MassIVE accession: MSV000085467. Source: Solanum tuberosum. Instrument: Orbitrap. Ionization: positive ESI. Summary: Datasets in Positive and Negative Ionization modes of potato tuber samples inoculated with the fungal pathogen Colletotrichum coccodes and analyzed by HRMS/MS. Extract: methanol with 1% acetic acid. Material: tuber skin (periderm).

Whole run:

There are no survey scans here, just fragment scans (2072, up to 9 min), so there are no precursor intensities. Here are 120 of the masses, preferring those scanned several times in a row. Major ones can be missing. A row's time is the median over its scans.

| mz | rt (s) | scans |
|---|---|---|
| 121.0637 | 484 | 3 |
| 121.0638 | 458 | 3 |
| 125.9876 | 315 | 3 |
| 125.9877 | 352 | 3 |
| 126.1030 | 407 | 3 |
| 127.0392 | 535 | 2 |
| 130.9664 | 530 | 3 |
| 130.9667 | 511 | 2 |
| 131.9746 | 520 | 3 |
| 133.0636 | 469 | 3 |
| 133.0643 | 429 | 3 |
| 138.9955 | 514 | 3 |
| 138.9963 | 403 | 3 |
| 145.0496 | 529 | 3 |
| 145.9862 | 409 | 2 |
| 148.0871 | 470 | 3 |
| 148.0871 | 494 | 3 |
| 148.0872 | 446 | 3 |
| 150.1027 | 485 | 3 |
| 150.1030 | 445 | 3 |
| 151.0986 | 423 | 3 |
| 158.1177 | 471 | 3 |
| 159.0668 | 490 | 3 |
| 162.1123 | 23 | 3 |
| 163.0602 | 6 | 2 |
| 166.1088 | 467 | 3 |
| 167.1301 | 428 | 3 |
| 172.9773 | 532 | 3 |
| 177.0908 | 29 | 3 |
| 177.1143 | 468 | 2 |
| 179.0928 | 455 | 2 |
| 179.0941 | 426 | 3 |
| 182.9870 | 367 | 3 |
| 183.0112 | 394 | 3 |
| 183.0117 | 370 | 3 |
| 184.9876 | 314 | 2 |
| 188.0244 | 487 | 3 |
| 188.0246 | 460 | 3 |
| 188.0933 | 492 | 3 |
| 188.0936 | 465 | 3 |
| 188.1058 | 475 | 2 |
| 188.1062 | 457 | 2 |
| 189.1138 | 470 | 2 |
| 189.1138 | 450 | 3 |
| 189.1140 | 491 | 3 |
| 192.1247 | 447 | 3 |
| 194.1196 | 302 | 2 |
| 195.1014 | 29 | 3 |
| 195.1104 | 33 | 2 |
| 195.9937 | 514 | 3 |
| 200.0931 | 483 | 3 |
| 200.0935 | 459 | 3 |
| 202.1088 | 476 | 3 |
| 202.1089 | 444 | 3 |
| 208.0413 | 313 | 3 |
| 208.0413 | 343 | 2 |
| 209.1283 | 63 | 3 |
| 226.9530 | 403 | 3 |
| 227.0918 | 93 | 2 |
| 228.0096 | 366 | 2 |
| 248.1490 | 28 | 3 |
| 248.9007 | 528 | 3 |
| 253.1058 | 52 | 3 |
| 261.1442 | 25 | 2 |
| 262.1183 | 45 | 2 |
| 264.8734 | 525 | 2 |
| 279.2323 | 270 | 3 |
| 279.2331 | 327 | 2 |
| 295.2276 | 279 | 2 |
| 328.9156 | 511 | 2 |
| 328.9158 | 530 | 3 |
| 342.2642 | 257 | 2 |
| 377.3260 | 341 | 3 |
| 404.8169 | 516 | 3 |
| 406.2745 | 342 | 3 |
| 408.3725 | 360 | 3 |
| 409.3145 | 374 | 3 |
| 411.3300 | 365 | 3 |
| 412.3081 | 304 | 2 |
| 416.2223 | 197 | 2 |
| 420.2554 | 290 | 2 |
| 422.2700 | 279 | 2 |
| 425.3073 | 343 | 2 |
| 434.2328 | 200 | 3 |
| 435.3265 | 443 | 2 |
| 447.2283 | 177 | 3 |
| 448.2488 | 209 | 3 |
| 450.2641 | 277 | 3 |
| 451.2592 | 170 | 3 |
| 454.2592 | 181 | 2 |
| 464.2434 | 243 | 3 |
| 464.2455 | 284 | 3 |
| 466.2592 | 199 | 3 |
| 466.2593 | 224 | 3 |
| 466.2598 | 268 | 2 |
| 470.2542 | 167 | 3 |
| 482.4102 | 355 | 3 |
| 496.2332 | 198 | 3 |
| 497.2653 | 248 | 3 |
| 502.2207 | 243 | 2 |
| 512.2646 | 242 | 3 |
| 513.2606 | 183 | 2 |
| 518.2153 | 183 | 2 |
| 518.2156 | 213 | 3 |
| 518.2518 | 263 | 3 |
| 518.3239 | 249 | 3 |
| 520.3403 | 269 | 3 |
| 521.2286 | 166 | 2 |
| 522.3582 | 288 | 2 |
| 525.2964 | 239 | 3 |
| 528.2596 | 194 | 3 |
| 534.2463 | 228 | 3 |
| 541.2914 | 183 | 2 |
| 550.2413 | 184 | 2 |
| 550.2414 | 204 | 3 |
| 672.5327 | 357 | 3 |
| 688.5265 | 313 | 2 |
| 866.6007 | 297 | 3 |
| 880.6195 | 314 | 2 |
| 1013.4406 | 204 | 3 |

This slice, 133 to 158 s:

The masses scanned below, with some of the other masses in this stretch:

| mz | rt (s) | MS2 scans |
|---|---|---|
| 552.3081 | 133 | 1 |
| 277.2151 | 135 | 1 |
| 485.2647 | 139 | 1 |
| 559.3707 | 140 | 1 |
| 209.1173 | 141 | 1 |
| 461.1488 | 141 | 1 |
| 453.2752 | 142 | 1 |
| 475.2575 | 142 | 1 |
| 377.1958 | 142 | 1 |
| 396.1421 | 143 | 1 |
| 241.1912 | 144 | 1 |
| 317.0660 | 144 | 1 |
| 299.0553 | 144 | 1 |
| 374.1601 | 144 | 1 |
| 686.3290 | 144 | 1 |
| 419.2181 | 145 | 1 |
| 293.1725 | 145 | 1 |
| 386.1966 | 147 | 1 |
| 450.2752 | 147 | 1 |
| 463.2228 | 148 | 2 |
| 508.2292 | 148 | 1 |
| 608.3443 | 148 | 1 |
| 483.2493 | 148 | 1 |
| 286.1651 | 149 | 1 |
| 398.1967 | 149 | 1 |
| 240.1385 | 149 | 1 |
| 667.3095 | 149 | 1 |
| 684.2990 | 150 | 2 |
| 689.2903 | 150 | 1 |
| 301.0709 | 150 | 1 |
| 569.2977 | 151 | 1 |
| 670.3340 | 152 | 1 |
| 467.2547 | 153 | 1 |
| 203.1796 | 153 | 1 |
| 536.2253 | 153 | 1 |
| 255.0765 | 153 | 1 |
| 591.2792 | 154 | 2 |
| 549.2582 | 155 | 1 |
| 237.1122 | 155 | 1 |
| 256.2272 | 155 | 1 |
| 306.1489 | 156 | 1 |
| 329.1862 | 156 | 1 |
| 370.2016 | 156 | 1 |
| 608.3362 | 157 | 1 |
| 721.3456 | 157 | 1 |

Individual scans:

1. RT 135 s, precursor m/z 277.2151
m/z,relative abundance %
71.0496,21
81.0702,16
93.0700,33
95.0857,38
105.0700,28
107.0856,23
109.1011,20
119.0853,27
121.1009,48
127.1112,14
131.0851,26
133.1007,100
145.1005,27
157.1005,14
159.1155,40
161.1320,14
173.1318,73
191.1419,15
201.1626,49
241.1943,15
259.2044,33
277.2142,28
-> The ion is C18H29O2+. (p = 1.00).
Peak formulas, by exact mass:
- 277.2142 precursor
- 241.1943 C18H25+ (loss of 2 H2O)
- 173.1318 C13H17+
- 161.1320 C12H17+
- 145.1005 C11H13+
- 133.1007 C10H13+
- 131.0851 C10H11+
- 127.1112 C8H15O+
- 121.1009 C9H13+
- 119.0853 C9H11+
- 109.1011 C8H13+
- 107.0856 C8H11+
- 105.0700 C8H9+
- 95.0857 C7H11+
- 93.0700 C7H9+
- 81.0702 C6H9+
- 71.0496 C4H7O+

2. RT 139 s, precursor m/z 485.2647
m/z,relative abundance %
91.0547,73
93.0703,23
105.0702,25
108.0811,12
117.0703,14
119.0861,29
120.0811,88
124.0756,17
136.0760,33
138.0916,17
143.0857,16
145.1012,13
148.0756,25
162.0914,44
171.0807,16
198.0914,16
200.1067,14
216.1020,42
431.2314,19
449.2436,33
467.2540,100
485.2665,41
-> C27H37N2O6+; most likely C27H36N2O6 as [M+H]+. No structure assigned. (p = 0.84).
Peak formulas, by exact mass:
- 485.2665 precursor
- 467.2540 C27H35N2O5+ (loss of H2O)
- 449.2436 C27H33N2O4+ (loss of 2 H2O)
- 216.1020 C13H14NO2+
- 200.1067 C13H14NO+
- 198.0914 C13H12NO+
- 171.0807 C12H11O+
- 162.0914 C10H12NO+
- 148.0756 C9H10NO+
- 145.1012 C11H13+
- 143.0857 C11H11+
- 138.0916 C8H12NO+
- 136.0760 C8H10NO+
- 124.0756 C7H10NO+
- 120.0811 C8H10N+
- 119.0861 C9H11+
- 117.0703 C9H9+
- 108.0811 C7H10N+
- 105.0702 C8H9+
- 93.0703 C7H9+
- 91.0547 C7H7+

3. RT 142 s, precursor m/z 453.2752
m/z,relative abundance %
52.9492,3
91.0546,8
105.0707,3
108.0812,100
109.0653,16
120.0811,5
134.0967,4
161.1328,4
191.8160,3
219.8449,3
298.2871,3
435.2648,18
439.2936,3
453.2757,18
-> Ion formula probably C27H37N2O4+. (p = 0.74).
Peak formulas, by exact mass:
- 453.2757 precursor
- 435.2648 C27H35N2O3+ (loss of H2O)
- 120.0811 C8H10N+
- 109.0653 C7H9O+
- 108.0812 C7H10N+
- 91.0546 C7H7+

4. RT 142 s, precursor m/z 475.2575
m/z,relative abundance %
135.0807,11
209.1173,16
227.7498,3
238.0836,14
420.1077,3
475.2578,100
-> Ion formula probably C27H36N2NaO4+. (p = 0.52).
Peak formulas, by exact mass:
- 475.2578 precursor
- 238.0836 C13H13NNaO2+
- 209.1173 C12H17O3+
- 135.0807 C9H11O+

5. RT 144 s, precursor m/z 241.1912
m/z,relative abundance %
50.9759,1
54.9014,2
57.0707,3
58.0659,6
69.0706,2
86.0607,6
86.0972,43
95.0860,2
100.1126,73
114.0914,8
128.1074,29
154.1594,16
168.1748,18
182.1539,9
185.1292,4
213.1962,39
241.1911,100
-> The ion is C13H25N2O2+. (p = 1.00).
Peak formulas, by exact mass:
- 241.1911 precursor
- 213.1962 C12H25N2O+ (loss of CO)
- 185.1292 C9H17N2O2+ (loss of C4H8)
- 182.1539 C11H20NO+ (loss of C2H5NO)
- 168.1748 C11H22N+ (loss of C2H3NO2)
- 154.1594 C10H20N+ (loss of C3H5NO2)
- 128.1074 C7H14NO+
- 114.0914 C6H12NO+
- 100.1126 C6H14N+
- 86.0972 C5H12N+
- 86.0607 C4H8NO+
- 58.0659 C3H8N+

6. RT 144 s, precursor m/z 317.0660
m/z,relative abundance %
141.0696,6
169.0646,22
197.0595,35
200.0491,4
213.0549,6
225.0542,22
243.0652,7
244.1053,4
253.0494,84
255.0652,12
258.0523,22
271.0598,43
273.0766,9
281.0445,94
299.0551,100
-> The ion is C16H13O7+. (p = 1.00).
Peak formulas, by exact mass:
- 299.0551 C16H11O6+ (loss of H2O)
- 281.0445 C16H9O5+ (loss of 2 H2O)
- 273.0766 C15H13O5+ (loss of CO2)
- 271.0598 C15H11O5+ (loss of CH2O2)
- 258.0523 C14H10O5+•
- 255.0652 C15H11O4+ (loss of CH2O3)
- 253.0494 C15H9O4+ (loss of CH2O2 + H2O)
- 243.0652 C14H11O4+ (loss of C2H2O3)
- 225.0542 C14H9O3+ (loss of C2H4O4)
- 213.0549 C13H9O3+
- 197.0595 C13H9O2+
- 169.0646 C12H9O+
- 141.0696 C11H9+

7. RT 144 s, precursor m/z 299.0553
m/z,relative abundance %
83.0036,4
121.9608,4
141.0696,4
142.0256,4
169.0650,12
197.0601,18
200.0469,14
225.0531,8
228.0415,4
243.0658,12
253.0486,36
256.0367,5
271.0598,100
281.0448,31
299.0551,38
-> The ion is C16H11O6+. (p = 1.00).
Peak formulas, by exact mass:
- 299.0551 precursor
- 281.0448 C16H9O5+ (loss of H2O)
- 271.0598 C15H11O5+ (loss of CO)
- 253.0486 C15H9O4+ (loss of CH2O2)
- 243.0658 C14H11O4+ (loss of C2O2)
- 200.0469 C12H8O3+•
- 197.0601 C13H9O2+
- 169.0650 C12H9O+

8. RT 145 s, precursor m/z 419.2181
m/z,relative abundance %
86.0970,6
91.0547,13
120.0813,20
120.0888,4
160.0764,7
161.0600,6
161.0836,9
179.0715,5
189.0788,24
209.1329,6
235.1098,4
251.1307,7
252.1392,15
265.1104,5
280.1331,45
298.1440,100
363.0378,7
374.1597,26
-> Ion formula probably C22H31N2O6+. (p = 0.51).
Peak formulas, by exact mass:
- 374.1597 C20H24NO6+ (loss of C2H7N)
- 298.1440 C18H20NO3+
- 280.1331 C15H20O5+•
- 252.1392 C17H18NO+
- 235.1098 C12H15N2O3+
- 209.1329 C16H17+
- 189.0788 C11H11NO2+•
- 179.0715 C10H11O3+
- 161.0600 C10H9O2+
- 160.0764 C10H10NO+
- 120.0813 C8H10N+
- 91.0547 C7H7+
- 86.0970 C5H12N+

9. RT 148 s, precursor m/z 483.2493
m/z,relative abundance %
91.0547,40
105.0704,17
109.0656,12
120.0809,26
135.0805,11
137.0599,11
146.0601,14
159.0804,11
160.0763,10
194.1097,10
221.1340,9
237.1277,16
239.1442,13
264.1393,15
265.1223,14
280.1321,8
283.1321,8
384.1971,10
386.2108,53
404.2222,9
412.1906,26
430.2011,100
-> C27H35N2O6+; most likely C27H31NO6 as [M+NH4]+. No structure assigned. (p = 0.98).
Peak formulas, by exact mass:
- 430.2011 C27H28NO4+ (loss of 2 H2O + NH3)
- 412.1906 C27H26NO3+
- 404.2222 C26H30NO3+ (loss of CH5NO3)
- 386.2108 C26H28NO2+
- 384.1971 C26H26NO2+
- 283.1321 C18H19O3+
- 265.1223 C18H17O2+
- 264.1393 C18H18NO+
- 239.1442 C17H19O+
- 237.1277 C17H17O+
- 221.1340 C17H17+
- 194.1097 C15H14+•
- 160.0763 C10H10NO+
- 159.0804 C11H11O+
- 146.0601 C9H8NO+
- 137.0599 C8H9O2+
- 135.0805 C9H11O+
- 120.0809 C8H10N+
- 109.0656 C7H9O+
- 105.0704 C8H9+
- 91.0547 C7H7+

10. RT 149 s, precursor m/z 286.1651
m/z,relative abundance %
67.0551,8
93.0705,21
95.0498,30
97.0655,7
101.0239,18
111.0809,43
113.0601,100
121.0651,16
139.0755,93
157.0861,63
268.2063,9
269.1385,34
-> C14H24NO5+; most likely C14H20O5 as [M+NH4]+. No structure assigned. (p = 0.99).
Ranked candidates for C14H20O5 [M+NH4]+:
- 0.15 CC1CC=CC(=O)OC(C)CCC(O)C=CC(=O)O1
- 0.04 Colletol, CC1CC=CC(=O)OC(C)CC(O)CC=CC(=O)O1
- 0.81 something else
Peak formulas, by exact mass:
- 269.1385 C14H21O5+ (loss of NH3)
- 157.0861 C8H13O3+
- 139.0755 C8H11O2+
- 121.0651 C8H9O+
- 113.0601 C6H9O2+
- 111.0809 C7H11O+
- 101.0239 C4H5O3+
- 97.0655 C6H9O+
- 95.0498 C6H7O+
- 93.0705 C7H9+
- 67.0551 C5H7+

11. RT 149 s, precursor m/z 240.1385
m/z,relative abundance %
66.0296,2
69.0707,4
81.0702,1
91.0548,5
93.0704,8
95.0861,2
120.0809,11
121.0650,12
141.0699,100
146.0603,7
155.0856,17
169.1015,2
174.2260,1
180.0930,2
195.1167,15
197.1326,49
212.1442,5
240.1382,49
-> The ion is C16H18NO+. (p = 0.98).
Peak formulas, by exact mass:
- 240.1382 precursor
- 212.1442 C15H18N+ (loss of CO)
- 197.1326 C15H17+ (loss of HNCO)
- 195.1167 C15H15+ (loss of CH3NO)
- 155.0856 C12H11+ (loss of C4H7NO)
- 146.0603 C9H8NO+ (loss of C7H10)
- 141.0699 C11H9+ (loss of C5H9NO)
- 121.0650 C8H9O+
- 120.0809 C8H10N+
- 93.0704 C7H9+
- 91.0548 C7H7+

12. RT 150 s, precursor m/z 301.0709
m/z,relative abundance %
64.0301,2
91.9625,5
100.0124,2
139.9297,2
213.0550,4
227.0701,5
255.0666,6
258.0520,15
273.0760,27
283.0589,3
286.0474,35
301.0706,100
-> The ion is C16H13O6+. (p = 1.00).
Peak formulas, by exact mass:
- 301.0706 precursor
- 286.0474 C15H10O6+•
- 283.0589 C16H11O5+ (loss of H2O)
- 273.0760 C15H13O5+ (loss of CO)
- 258.0520 C14H10O5+•
- 255.0666 C15H11O4+ (loss of CH2O2)
- 227.0701 C14H11O3+ (loss of C2H2O3)
- 213.0550 C13H9O3+ (loss of C3H4O3)

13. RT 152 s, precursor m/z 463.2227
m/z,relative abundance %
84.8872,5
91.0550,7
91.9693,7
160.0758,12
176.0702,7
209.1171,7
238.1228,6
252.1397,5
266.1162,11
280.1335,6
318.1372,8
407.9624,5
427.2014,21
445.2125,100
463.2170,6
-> C27H31N2O5+; most likely C27H30N2O5 as [M+H]+. No structure assigned. (p = 0.74).
Peak formulas, by exact mass:
- 445.2125 C27H29N2O4+ (loss of H2O)
- 427.2014 C27H27N2O3+ (loss of 2 H2O)
- 280.1335 C18H18NO2+
- 266.1162 C14H18O5+•
- 252.1397 C17H18NO+
- 238.1228 C16H16NO+
- 209.1171 C12H17O3+
- 176.0702 C10H10NO2+
- 160.0758 C10H10NO+
- 91.0550 C7H7+

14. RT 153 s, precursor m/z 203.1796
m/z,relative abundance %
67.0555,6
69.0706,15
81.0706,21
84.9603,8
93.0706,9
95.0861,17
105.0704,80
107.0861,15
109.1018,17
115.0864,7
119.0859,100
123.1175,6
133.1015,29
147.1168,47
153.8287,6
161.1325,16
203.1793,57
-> The ion is C15H23+. (p = 1.00).
Peak formulas, by exact mass:
- 203.1793 precursor
- 161.1325 C12H17+ (loss of C3H6)
- 147.1168 C11H15+ (loss of C4H8)
- 133.1015 C10H13+ (loss of C5H10)
- 123.1175 C9H15+ (loss of C6H8)
- 119.0859 C9H11+ (loss of C6H12)
- 109.1018 C8H13+ (loss of C7H10)
- 107.0861 C8H11+ (loss of C7H12)
- 105.0704 C8H9+ (loss of C7H14)
- 95.0861 C7H11+
- 93.0706 C7H9+
- 81.0706 C6H9+
- 69.0706 C5H9+
- 67.0555 C5H7+

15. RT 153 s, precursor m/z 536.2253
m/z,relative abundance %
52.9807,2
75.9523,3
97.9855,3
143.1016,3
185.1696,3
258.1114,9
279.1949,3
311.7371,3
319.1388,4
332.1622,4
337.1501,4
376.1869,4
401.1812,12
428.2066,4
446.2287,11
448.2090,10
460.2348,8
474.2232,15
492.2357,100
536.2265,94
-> C28H35NNaO8+; most likely C28H35NO8 as [M+Na]+. No structure assigned. (p = 0.93).
Ranked candidates for C28H35NO8 [M+Na]+:
- 0.10 CC1CC=CC2C(O)C(C)(O)C(C)C3C(Cc4ccccc4)NC(=O)C23OC(=O)OC=CC(C)(O)C1=O (in silico)
- 0.90 something else
Peak formulas, by exact mass:
- 536.2265 precursor
- 492.2357 C27H35NNaO6+ (loss of CO2)
- 448.2090 C25H31NNaO5+ (loss of C3H4O3)
- 401.1812 C20H28NNaO6+•
- 332.1622 C20H23NNaO2+

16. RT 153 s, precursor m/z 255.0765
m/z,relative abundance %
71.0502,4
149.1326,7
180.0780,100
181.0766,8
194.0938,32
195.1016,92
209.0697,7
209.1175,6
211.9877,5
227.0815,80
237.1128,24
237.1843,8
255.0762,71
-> The ion is C14H11N2O3+. A better scan would help confirm this. Much of the strong signal is not assigned to this ion.

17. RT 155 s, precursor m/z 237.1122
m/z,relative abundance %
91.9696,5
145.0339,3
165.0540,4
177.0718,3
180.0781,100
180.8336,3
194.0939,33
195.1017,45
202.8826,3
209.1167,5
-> The ion is C13H17O4+. (p = 0.99).
Peak formulas, by exact mass:
- 209.1167 C12H17O3+ (loss of CO)
- 195.1017 C11H15O3+ (loss of C2H2O)
- 194.0939 C11H14O3+•
- 180.0781 C10H12O3+•
- 165.0540 C9H9O3+ (loss of C4H8O)

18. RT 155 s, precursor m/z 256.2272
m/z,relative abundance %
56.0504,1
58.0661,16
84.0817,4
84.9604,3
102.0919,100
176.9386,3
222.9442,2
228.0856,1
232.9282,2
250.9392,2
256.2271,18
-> C15H30NO2+; most likely C15H29NO2 as [M+H]+. No structure assigned. (p = 0.96).
Ranked candidates for C15H29NO2 [M+H]+:
- 0.18 CN(C)CC1COC2(CCC(C(C)(C)C)CC2)O1
- 0.16 CCNCC1COC2(CCC(C(C)(C)C)CC2)O1
- 0.66 something else
Peak formulas, by exact mass:
- 256.2271 precursor
- 102.0919 C5H12NO+
- 58.0661 C3H8N+

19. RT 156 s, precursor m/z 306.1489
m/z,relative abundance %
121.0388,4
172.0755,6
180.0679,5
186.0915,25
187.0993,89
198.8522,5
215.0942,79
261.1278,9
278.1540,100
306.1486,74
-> Ion formula probably C20H20NO2+. (p = 0.78).
Peak formulas, by exact mass:
- 306.1486 precursor
- 278.1540 C19H20NO+ (loss of CO)
- 261.1278 C19H17O+ (loss of CH3NO)
- 215.0942 C13H13NO2+•
- 187.0993 C12H13NO+•
- 186.0915 C12H12NO+
- 172.0755 C11H10NO+

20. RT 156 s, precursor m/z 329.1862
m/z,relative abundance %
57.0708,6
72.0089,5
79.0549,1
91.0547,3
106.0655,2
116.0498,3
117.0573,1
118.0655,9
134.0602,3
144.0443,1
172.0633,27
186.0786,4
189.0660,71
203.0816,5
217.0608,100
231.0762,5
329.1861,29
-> C19H25N2O3+; most likely C19H24N2O3 as [M+H]+. No structure assigned. (p = 0.93).
Peak formulas, by exact mass:
- 329.1861 precursor
- 231.0762 C12H11N2O3+ (loss of C7H14)
- 217.0608 C11H9N2O3+
- 203.0816 C11H11N2O2+
- 189.0660 C10H9N2O2+
- 172.0633 C10H8N2O+•
- 118.0655 C8H8N+
- 72.0089 C2H2NO2+
- 57.0708 C4H9+

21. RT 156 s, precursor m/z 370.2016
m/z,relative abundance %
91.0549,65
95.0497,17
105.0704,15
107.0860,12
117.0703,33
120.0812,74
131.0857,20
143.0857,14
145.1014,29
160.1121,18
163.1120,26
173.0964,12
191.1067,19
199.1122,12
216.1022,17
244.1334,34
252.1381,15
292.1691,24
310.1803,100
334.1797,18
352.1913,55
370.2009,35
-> The ion is C22H28NO4+. (p = 1.00).
Peak formulas, by exact mass:
- 370.2009 precursor
- 352.1913 C22H26NO3+ (loss of H2O)
- 334.1797 C22H24NO2+ (loss of 2 H2O)
- 310.1803 C20H24NO2+ (loss of C2H4O2)
- 292.1691 C20H22NO+ (loss of C2H6O3)
- 252.1381 C17H18NO+
- 244.1334 C15H18NO2+
- 216.1022 C13H14NO2+
- 199.1122 C14H15O+
- 191.1067 C12H15O2+
- 173.0964 C12H13O+
- 163.1120 C11H15O+
- 160.1121 C11H14N+
- 145.1014 C11H13+
- 143.0857 C11H11+
- 131.0857 C10H11+
- 120.0812 C8H10N+
- 117.0703 C9H9+
- 107.0860 C8H11+
- 105.0704 C8H9+
- 95.0497 C6H7O+
- 91.0549 C7H7+

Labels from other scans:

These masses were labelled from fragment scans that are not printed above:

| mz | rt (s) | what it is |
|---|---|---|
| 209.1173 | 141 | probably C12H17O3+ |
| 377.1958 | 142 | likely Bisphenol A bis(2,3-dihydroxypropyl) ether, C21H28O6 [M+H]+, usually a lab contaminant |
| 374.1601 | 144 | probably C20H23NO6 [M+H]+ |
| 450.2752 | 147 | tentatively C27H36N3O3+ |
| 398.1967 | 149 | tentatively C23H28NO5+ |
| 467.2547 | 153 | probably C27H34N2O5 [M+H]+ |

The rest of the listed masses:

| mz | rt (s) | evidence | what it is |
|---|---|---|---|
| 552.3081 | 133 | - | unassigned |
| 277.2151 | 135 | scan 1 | C18H29O2+ |
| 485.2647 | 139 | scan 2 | probably C27H36N2O6 [M+H]+ |
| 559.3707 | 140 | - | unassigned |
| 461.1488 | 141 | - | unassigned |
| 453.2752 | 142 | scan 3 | tentatively C27H37N2O4+ |
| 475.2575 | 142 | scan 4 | tentatively C27H36N2NaO4+ |
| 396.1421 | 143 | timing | probably [M+Na]+ of the molecule that gives 374.1601 (C20H23NO6) |
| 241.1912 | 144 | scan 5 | C13H25N2O2+ |
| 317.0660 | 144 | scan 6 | C16H13O7+ |
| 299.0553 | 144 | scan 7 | C16H11O6+ |
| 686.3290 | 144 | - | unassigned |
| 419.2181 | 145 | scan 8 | tentatively C22H31N2O6+ |
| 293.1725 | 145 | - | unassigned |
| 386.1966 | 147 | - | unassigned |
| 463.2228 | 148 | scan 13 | probably C27H30N2O5 [M+H]+ |
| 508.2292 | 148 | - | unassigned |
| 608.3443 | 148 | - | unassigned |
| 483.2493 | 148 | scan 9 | probably C27H31NO6 [M+NH4]+ |
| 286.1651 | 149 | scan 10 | probably C14H20O5 [M+NH4]+ |
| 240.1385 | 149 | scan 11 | C16H18NO+ |
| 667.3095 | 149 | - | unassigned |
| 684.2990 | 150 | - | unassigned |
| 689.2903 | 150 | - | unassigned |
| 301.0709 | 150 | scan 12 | C16H13O6+ |
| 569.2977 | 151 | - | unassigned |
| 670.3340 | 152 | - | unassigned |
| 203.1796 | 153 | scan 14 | C15H23+ |
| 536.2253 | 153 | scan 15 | probably C28H35NO8 [M+Na]+ |
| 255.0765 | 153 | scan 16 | probably C14H11N2O3+ (the spectrum may be mixed) |
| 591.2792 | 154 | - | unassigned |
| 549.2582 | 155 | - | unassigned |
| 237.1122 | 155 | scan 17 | C13H17O4+ |
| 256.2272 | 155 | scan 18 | probably C15H29NO2 [M+H]+ |
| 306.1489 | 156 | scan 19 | tentatively C20H20NO2+ |
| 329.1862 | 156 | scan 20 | probably C19H24N2O3 [M+H]+ |
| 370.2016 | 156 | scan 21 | C22H28NO4+ |
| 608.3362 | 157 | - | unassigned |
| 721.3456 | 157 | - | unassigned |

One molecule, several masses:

- At 144 s, 2 masses probably come from one molecule, C20H23NO6: 374.1601 [M+H]+ and 396.1421 [M+Na]+.